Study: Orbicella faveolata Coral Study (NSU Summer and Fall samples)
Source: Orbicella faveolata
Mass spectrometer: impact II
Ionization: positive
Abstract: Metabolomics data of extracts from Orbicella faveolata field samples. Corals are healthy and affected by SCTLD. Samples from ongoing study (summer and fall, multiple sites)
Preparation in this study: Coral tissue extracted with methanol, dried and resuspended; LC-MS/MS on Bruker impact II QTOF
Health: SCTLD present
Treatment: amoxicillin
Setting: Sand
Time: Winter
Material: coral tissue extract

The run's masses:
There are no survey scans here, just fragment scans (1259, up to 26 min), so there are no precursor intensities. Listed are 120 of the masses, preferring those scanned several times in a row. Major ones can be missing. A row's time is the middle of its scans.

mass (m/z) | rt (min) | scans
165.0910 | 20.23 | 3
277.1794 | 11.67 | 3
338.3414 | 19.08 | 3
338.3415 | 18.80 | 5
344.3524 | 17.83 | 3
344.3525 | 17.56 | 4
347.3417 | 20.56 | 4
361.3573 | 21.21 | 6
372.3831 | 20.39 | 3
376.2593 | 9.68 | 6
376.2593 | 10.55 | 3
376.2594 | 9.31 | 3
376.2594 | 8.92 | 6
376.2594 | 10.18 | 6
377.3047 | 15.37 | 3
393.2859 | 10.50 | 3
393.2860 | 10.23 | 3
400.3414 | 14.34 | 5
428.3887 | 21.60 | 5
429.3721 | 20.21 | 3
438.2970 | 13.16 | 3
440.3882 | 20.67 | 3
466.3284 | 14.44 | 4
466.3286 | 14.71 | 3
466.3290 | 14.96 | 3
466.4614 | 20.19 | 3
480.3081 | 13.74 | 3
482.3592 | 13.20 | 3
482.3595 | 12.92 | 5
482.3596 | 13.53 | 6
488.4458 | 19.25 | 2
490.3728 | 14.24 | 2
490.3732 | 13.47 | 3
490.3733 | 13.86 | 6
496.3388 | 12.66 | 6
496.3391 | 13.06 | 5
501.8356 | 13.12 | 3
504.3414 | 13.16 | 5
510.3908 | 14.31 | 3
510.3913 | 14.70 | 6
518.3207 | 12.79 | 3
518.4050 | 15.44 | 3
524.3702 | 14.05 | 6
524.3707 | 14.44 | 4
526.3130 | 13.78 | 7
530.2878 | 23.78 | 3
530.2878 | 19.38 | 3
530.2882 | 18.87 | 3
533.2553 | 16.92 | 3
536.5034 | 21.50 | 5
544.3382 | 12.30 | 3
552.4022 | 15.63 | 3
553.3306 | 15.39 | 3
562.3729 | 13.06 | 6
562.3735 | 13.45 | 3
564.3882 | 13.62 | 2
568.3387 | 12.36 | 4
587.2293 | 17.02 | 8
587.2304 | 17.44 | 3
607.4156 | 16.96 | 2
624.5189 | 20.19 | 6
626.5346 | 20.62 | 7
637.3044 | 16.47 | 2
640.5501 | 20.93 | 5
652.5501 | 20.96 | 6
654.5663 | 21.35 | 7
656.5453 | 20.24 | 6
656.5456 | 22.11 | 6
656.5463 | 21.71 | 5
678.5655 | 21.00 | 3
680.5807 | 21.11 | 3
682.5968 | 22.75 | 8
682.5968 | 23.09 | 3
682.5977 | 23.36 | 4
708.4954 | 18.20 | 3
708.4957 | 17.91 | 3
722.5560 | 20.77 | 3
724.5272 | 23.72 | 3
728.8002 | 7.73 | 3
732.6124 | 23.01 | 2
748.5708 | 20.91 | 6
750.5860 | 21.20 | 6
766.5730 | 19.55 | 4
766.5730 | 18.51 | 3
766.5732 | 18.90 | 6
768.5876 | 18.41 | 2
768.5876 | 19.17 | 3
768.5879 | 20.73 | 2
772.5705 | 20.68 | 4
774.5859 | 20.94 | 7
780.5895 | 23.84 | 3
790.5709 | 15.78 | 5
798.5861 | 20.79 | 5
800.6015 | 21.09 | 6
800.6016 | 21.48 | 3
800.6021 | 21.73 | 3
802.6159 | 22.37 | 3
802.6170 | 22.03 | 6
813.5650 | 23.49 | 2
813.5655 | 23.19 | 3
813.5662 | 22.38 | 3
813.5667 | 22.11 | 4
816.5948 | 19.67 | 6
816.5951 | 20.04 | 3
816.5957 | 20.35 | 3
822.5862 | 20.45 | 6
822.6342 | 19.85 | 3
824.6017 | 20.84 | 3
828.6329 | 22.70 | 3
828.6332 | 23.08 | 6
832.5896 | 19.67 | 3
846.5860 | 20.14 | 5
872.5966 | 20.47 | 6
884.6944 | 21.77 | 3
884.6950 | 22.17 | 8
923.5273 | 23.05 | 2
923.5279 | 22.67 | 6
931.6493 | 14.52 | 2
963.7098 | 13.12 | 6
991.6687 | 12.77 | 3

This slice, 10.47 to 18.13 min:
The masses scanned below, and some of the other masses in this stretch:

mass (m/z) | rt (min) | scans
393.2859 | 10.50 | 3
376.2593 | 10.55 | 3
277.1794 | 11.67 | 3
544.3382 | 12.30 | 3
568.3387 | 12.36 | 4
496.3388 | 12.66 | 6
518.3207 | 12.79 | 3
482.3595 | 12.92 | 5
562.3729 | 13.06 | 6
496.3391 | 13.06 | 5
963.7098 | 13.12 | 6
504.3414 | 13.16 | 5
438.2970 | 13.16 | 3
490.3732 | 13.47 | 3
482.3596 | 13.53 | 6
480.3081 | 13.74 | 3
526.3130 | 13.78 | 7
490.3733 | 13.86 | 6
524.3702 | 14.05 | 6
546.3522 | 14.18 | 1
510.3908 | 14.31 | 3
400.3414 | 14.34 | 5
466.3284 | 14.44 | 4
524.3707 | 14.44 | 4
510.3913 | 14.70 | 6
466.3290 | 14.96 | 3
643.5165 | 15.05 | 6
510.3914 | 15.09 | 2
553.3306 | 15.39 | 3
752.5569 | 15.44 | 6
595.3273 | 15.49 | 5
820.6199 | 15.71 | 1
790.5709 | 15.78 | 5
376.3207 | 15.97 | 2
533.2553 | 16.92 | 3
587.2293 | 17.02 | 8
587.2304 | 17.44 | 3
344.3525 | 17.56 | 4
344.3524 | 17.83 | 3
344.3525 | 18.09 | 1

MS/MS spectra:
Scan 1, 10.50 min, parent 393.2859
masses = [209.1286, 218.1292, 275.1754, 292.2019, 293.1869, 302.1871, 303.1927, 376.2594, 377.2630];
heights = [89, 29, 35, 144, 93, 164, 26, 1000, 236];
Tentatively CC(C)(C)C(=O)Nc1cc(NC(=O)C(C)(C)C)cc(NC(=O)C(C)(C)C)c1 (C21H33N3O3, [M+NH4]+).
Annotated peaks: m/z 376.2594 C21H34N3O3+ (loss of NH3) | m/z 293.1869 C16H25N2O3+ | m/z 292.2019 C16H26N3O2+ | m/z 209.1286 C11H17N2O2+
Ranked candidates for C21H33N3O3 [M+NH4]+: CC(C)(C)C(=O)Nc1cc(NC(=O)C(C)(C)C)cc(NC(=O)C(C)(C)C)c1: 0.67 | N-[3,5-bis(2-methylbutanoylamino)phenyl]-2-methylbutanamide, CCC(C)C(=O)Nc1cc(NC(=O)C(C)CC)cc(NC(=O)C(C)CC)c1: 0.05 | not listed: 0.28

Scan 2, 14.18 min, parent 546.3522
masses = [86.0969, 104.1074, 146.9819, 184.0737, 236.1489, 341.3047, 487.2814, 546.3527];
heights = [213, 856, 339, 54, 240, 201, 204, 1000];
Ion C26H54NNaO7P+, likely [M+Na]+ of C26H54NO7P; structure open.
Annotated peaks: m/z 546.3527 C26H54NNaO7P+ (precursor) | m/z 487.2814 C23H45NaO7P+ (loss of C3H9N) | m/z 341.3047 C21H41O3+ | m/z 146.9819 C2H5NaO4P+ | m/z 104.1074 C5H14NO+ | m/z 86.0969 C5H12N+

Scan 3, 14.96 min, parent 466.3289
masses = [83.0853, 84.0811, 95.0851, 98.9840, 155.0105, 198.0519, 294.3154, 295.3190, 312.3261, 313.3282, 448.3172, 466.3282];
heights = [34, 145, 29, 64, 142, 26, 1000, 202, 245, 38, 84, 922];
Ion C23H49NO6P+, likely [M+H]+ of C23H48NO6P; structure open.
Annotated peaks: m/z 466.3282 C23H49NO6P+ (precursor) | m/z 312.3261 C20H42NO+ | m/z 294.3154 C20H40N+ | m/z 155.0105 C3H8O5P+ | m/z 98.9840 H4O4P+ | m/z 84.0811 C5H10N+
Ranked candidates for C23H48NO6P [M+H]+: CCCCCCCCC=CCCCCCCCCNCCOP(=O)(O)OCC(O)CO (in silico): 0.09 | not listed: 0.91

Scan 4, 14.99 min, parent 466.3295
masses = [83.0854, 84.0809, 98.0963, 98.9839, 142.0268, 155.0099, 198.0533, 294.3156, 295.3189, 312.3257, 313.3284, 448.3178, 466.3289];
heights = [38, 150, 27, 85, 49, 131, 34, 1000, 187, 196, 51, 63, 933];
Ion C23H49NO6P+, likely [M+H]+ of C23H48NO6P; structure open.
Annotated peaks: m/z 466.3289 C23H49NO6P+ (precursor) | m/z 312.3257 C20H42NO+ | m/z 294.3156 C20H40N+ | m/z 155.0099 C3H8O5P+ | m/z 142.0268 C2H9NO4P+ | m/z 98.9839 H4O4P+ | m/z 84.0809 C5H10N+
Ranked candidates for C23H48NO6P [M+H]+: CCCCCCCCC=CCCCCCCCCNCCOP(=O)(O)OCC(O)CO (in silico): 0.09 | not listed: 0.91

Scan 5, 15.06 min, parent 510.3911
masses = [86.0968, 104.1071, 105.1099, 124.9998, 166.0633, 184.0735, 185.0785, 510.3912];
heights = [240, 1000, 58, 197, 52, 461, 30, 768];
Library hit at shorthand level: LPC O-18:0 | C26H56NO6P | [M+H]+.
Annotated peaks: m/z 510.3912 C26H57NO6P+ (precursor) | m/z 166.0633 C5H13NO3P+ | m/z 124.9998 C2H6O4P+ | m/z 104.1071 C5H14NO+ | m/z 86.0968 C5H12N+

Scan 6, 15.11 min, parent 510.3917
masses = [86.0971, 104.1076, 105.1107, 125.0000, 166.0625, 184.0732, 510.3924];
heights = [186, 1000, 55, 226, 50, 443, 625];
LPC O-18:0, C26H56NO6P, [M+H]+ (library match). Branching and the place of the chain on the backbone are not determined.
Annotated peaks: m/z 510.3924 C26H57NO6P+ (precursor) | m/z 166.0625 C5H13NO3P+ | m/z 125.0000 C2H6O4P+ | m/z 104.1076 C5H14NO+ | m/z 86.0971 C5H12N+

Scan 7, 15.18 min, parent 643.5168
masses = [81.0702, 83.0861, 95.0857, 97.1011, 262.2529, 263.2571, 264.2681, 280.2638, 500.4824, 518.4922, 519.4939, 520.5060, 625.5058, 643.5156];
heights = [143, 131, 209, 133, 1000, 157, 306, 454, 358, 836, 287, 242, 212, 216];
Tentatively CCCCCCCCCC=CCCC=CC(O)C(COP(=O)(O)CCN)NC(=O)CCCCCCCCCCCCCCC or a related isomer (C36H71N2O5P, [M+H]+).
Annotated peaks: m/z 643.5156 C36H72N2O5P+ (precursor) | m/z 625.5058 C36H70N2O4P+ (loss of H2O) | m/z 500.4824 C34H62NO+ | m/z 280.2638 C18H34NO+ | m/z 264.2681 C18H34N+ | m/z 262.2529 C18H32N+ | m/z 97.1011 C7H13+ | m/z 95.0857 C7H11+ | m/z 83.0861 C6H11+ | m/z 81.0702 C6H9+

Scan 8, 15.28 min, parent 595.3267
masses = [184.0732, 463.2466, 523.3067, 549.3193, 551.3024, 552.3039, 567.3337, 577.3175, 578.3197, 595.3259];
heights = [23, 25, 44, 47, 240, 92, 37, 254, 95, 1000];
Ion C36H43N4O4+, likely [M+H]+ of C36H42N4O4; structure open.
Annotated peaks: m/z 595.3259 C36H43N4O4+ (precursor) | m/z 577.3175 C36H41N4O3+ (loss of H2O) | m/z 567.3337 C35H43N4O3+ (loss of CO) | m/z 551.3024 C34H39N4O3+ (loss of C2H4O) | m/z 523.3067 C33H39N4O2+ (loss of C3H4O2)
Ranked candidates for C36H42N4O4 [M+H]+: CCCC1=C(C)c2cc3[nH]c(c(C)c4nc(c5c6[nH]c(cc1n2)c(CC)c6C(O)=C5)C(CCC(=O)O)C4C)c(C)c3C(C)O: 0.07 | CCC1=C(C)c2cc3[nH]c(c(C)c4nc(c5c6[nH]c(cc1n2)c(CC)c6C(=O)C5)C(CCC(=O)OC)C4C)c(C)c3C(C)O: 0.03 | not listed: 0.90

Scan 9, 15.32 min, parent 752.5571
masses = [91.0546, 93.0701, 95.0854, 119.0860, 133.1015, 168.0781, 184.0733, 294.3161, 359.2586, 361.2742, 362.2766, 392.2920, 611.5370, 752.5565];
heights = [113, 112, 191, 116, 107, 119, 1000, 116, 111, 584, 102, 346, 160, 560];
The ion is C43H79NO7P+.
Annotated peaks: m/z 752.5565 C43H79NO7P+ (precursor) | m/z 392.2920 C20H43NO4P+ | m/z 361.2742 C23H37O3+ | m/z 359.2586 C23H35O3+ | m/z 294.3161 C20H40N+ | m/z 168.0781 C5H15NO3P+ | m/z 133.1015 C10H13+ | m/z 119.0860 C9H11+ | m/z 95.0854 C7H11+ | m/z 93.0701 C7H9+ | m/z 91.0546 C7H7+

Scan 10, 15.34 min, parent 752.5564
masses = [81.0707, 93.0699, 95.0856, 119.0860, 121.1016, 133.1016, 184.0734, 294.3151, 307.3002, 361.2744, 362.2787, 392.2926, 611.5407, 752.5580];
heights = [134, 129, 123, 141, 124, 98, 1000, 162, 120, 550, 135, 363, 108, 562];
The ion is C43H79NO7P+.
Annotated peaks: m/z 752.5580 C43H79NO7P+ (precursor) | m/z 611.5407 C41H71O3+ | m/z 392.2926 C20H43NO4P+ | m/z 361.2744 C23H37O3+ | m/z 307.3002 C21H39O+ | m/z 294.3151 C20H40N+ | m/z 133.1016 C10H13+ | m/z 121.1016 C9H13+ | m/z 119.0860 C9H11+ | m/z 95.0856 C7H11+ | m/z 93.0699 C7H9+ | m/z 81.0707 C6H9+

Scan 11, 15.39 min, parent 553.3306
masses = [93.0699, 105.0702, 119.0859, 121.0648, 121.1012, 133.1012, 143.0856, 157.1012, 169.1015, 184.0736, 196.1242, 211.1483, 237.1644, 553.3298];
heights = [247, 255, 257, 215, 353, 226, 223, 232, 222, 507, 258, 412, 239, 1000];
Formula only (level 4): ion C37H45O4+; adduct uncertain.
Annotated peaks: m/z 553.3298 C37H45O4+ (precursor) | m/z 237.1644 C18H21+ | m/z 211.1483 C16H19+ | m/z 196.1242 C15H16+• | m/z 169.1015 C13H13+ | m/z 157.1012 C12H13+ | m/z 143.0856 C11H11+ | m/z 133.1012 C10H13+ | m/z 121.1012 C9H13+ | m/z 121.0648 C8H9O+ | m/z 119.0859 C9H11+ | m/z 105.0702 C8H9+ | m/z 93.0699 C7H9+

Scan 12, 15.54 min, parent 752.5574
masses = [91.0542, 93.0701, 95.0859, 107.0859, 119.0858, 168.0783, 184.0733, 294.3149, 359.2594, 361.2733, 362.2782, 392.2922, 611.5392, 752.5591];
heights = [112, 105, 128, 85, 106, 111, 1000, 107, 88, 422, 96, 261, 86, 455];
The ion is C43H79NO7P+.
Annotated peaks: m/z 752.5591 C43H79NO7P+ (precursor) | m/z 611.5392 C41H71O3+ | m/z 392.2922 C20H43NO4P+ | m/z 361.2733 C23H37O3+ | m/z 359.2594 C23H35O3+ | m/z 168.0783 C5H15NO3P+ | m/z 119.0858 C9H11+ | m/z 107.0859 C8H11+ | m/z 95.0859 C7H11+ | m/z 93.0701 C7H9+ | m/z 91.0542 C7H7+

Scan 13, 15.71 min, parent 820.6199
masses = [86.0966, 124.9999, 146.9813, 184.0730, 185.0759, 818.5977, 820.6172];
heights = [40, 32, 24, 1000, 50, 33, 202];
Ion C48H87NO7P+, likely [M+H]+ of C48H86NO7P; structure open. A better scan would help confirm this.
Annotated peaks: m/z 820.6172 C48H87NO7P+ (precursor) | m/z 86.0966 C5H12N+

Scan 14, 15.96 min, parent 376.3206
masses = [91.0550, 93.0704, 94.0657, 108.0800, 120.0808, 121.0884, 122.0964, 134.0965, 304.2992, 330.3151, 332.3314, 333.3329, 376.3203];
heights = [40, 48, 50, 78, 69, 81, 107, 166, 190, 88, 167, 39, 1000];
The ion is C24H42NO2+.
Annotated peaks: m/z 376.3203 C24H42NO2+ (precursor) | m/z 332.3314 C23H42N+ (loss of CO2) | m/z 330.3151 C23H40N+ (loss of CH2O2) | m/z 134.0965 C9H12N+ | m/z 122.0964 C8H12N+ | m/z 121.0884 C8H11N+• | m/z 120.0808 C8H10N+ | m/z 94.0657 C6H8N+ | m/z 93.0704 C7H9+ | m/z 91.0550 C7H7+

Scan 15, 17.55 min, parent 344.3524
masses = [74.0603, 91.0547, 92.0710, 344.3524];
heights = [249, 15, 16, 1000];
The ion is C21H46NO2+. A better scan would help confirm this.
Annotated peaks: m/z 344.3524 C21H46NO2+ (precursor) | m/z 92.0710 C3H10NO2+ | m/z 74.0603 C3H8NO+

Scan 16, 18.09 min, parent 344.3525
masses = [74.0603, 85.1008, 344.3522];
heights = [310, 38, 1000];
Ion C21H46NO2+, likely [M+H]+ of C21H45NO2; structure open.
Annotated peaks: m/z 344.3522 C21H46NO2+ (precursor) | m/z 85.1008 C6H13+ | m/z 74.0603 C3H8NO+
Ranked candidates for C21H45NO2 [M+H]+: 1-amino-3-octadecoxypropan-2-ol, CCCCCCCCCCCCCCCCCCOCC(O)CN: 0.11 | 2-amino-3-octadecoxypropan-1-ol, CCCCCCCCCCCCCCCCCCOCC(N)CO: 0.04 | not listed: 0.85

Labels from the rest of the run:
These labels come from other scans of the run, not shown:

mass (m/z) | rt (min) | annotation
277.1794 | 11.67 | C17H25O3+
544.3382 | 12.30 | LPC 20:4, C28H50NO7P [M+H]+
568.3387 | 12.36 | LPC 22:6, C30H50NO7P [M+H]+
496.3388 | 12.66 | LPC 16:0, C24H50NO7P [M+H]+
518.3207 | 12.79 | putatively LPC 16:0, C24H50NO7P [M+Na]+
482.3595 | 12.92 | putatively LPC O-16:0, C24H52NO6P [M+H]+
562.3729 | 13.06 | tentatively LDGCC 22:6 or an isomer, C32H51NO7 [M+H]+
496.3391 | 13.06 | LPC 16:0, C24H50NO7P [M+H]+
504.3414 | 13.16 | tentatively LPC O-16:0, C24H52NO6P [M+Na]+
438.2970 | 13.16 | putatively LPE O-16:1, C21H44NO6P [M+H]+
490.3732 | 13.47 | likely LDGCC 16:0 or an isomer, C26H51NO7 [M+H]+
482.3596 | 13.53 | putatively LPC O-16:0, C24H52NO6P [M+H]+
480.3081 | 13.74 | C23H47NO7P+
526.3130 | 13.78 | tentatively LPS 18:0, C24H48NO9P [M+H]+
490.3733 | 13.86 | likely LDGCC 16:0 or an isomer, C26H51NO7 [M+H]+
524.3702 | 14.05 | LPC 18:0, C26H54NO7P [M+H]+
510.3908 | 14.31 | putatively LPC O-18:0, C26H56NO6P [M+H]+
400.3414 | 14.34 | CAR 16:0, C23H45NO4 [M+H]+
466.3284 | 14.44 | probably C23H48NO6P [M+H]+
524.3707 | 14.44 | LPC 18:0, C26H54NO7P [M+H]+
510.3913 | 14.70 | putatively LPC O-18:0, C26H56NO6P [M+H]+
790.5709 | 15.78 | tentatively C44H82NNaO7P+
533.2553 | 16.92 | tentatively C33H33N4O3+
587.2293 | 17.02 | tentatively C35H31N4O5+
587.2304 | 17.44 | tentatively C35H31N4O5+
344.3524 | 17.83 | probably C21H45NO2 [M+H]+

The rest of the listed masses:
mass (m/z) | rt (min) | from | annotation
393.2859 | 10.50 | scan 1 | tentatively CC(C)(C)C(=O)Nc1cc(NC(=O)C(C)(C)C)cc(NC(=O)C(C)(C)C)c1, C21H33N3O3 [M+NH4]+, usually a lab contaminant
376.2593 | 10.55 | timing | probably [M+H]+ of the molecule that gives 393.2859 (C21H33N3O3), usually a lab contaminant
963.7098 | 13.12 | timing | probably [2M+H]+ of the molecule that gives 504.3414 (tentatively LPC O-16:0)
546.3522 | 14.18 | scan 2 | probably C26H54NO7P [M+Na]+
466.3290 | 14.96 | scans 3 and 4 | probably C23H48NO6P [M+H]+
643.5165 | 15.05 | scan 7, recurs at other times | tentatively CCCCCCCCCC=CCCC=CC(O)C(COP(=O)(O)CCN)NC(=O)CCCCCCCCCCCCCCC or an isomer, C36H71N2O5P [M+H]+ (perhaps background, or a peak's tail)
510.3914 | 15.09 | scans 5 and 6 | putatively LPC O-18:0, C26H56NO6P [M+H]+
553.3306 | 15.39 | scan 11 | C37H45O4+
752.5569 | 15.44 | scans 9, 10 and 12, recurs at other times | C43H79NO7P+ (perhaps background, or a peak's tail)
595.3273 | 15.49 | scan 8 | probably C36H42N4O4 [M+H]+
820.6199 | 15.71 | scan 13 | probably C48H86NO7P [M+H]+
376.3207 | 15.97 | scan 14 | C24H42NO2+
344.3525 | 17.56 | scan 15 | probably C21H46NO2+
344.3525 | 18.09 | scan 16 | probably C21H45NO2 [M+H]+

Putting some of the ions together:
- At 10.50 min, 2 masses probably come from one molecule, tentatively CC(C)(C)C(=O)Nc1cc(NC(=O)C(C)(C)C)cc(NC(=O)C(C)(C)C)c1 (C21H33N3O3), usually a lab contaminant: 393.2859 [M+NH4]+ and 376.2593 [M+H]+.
- At 13.16 min, 2 masses probably come from one molecule, tentatively LPC O-16:0 (C24H52NO6P): 504.3414 [M+Na]+ and 963.7098 [2M+H]+.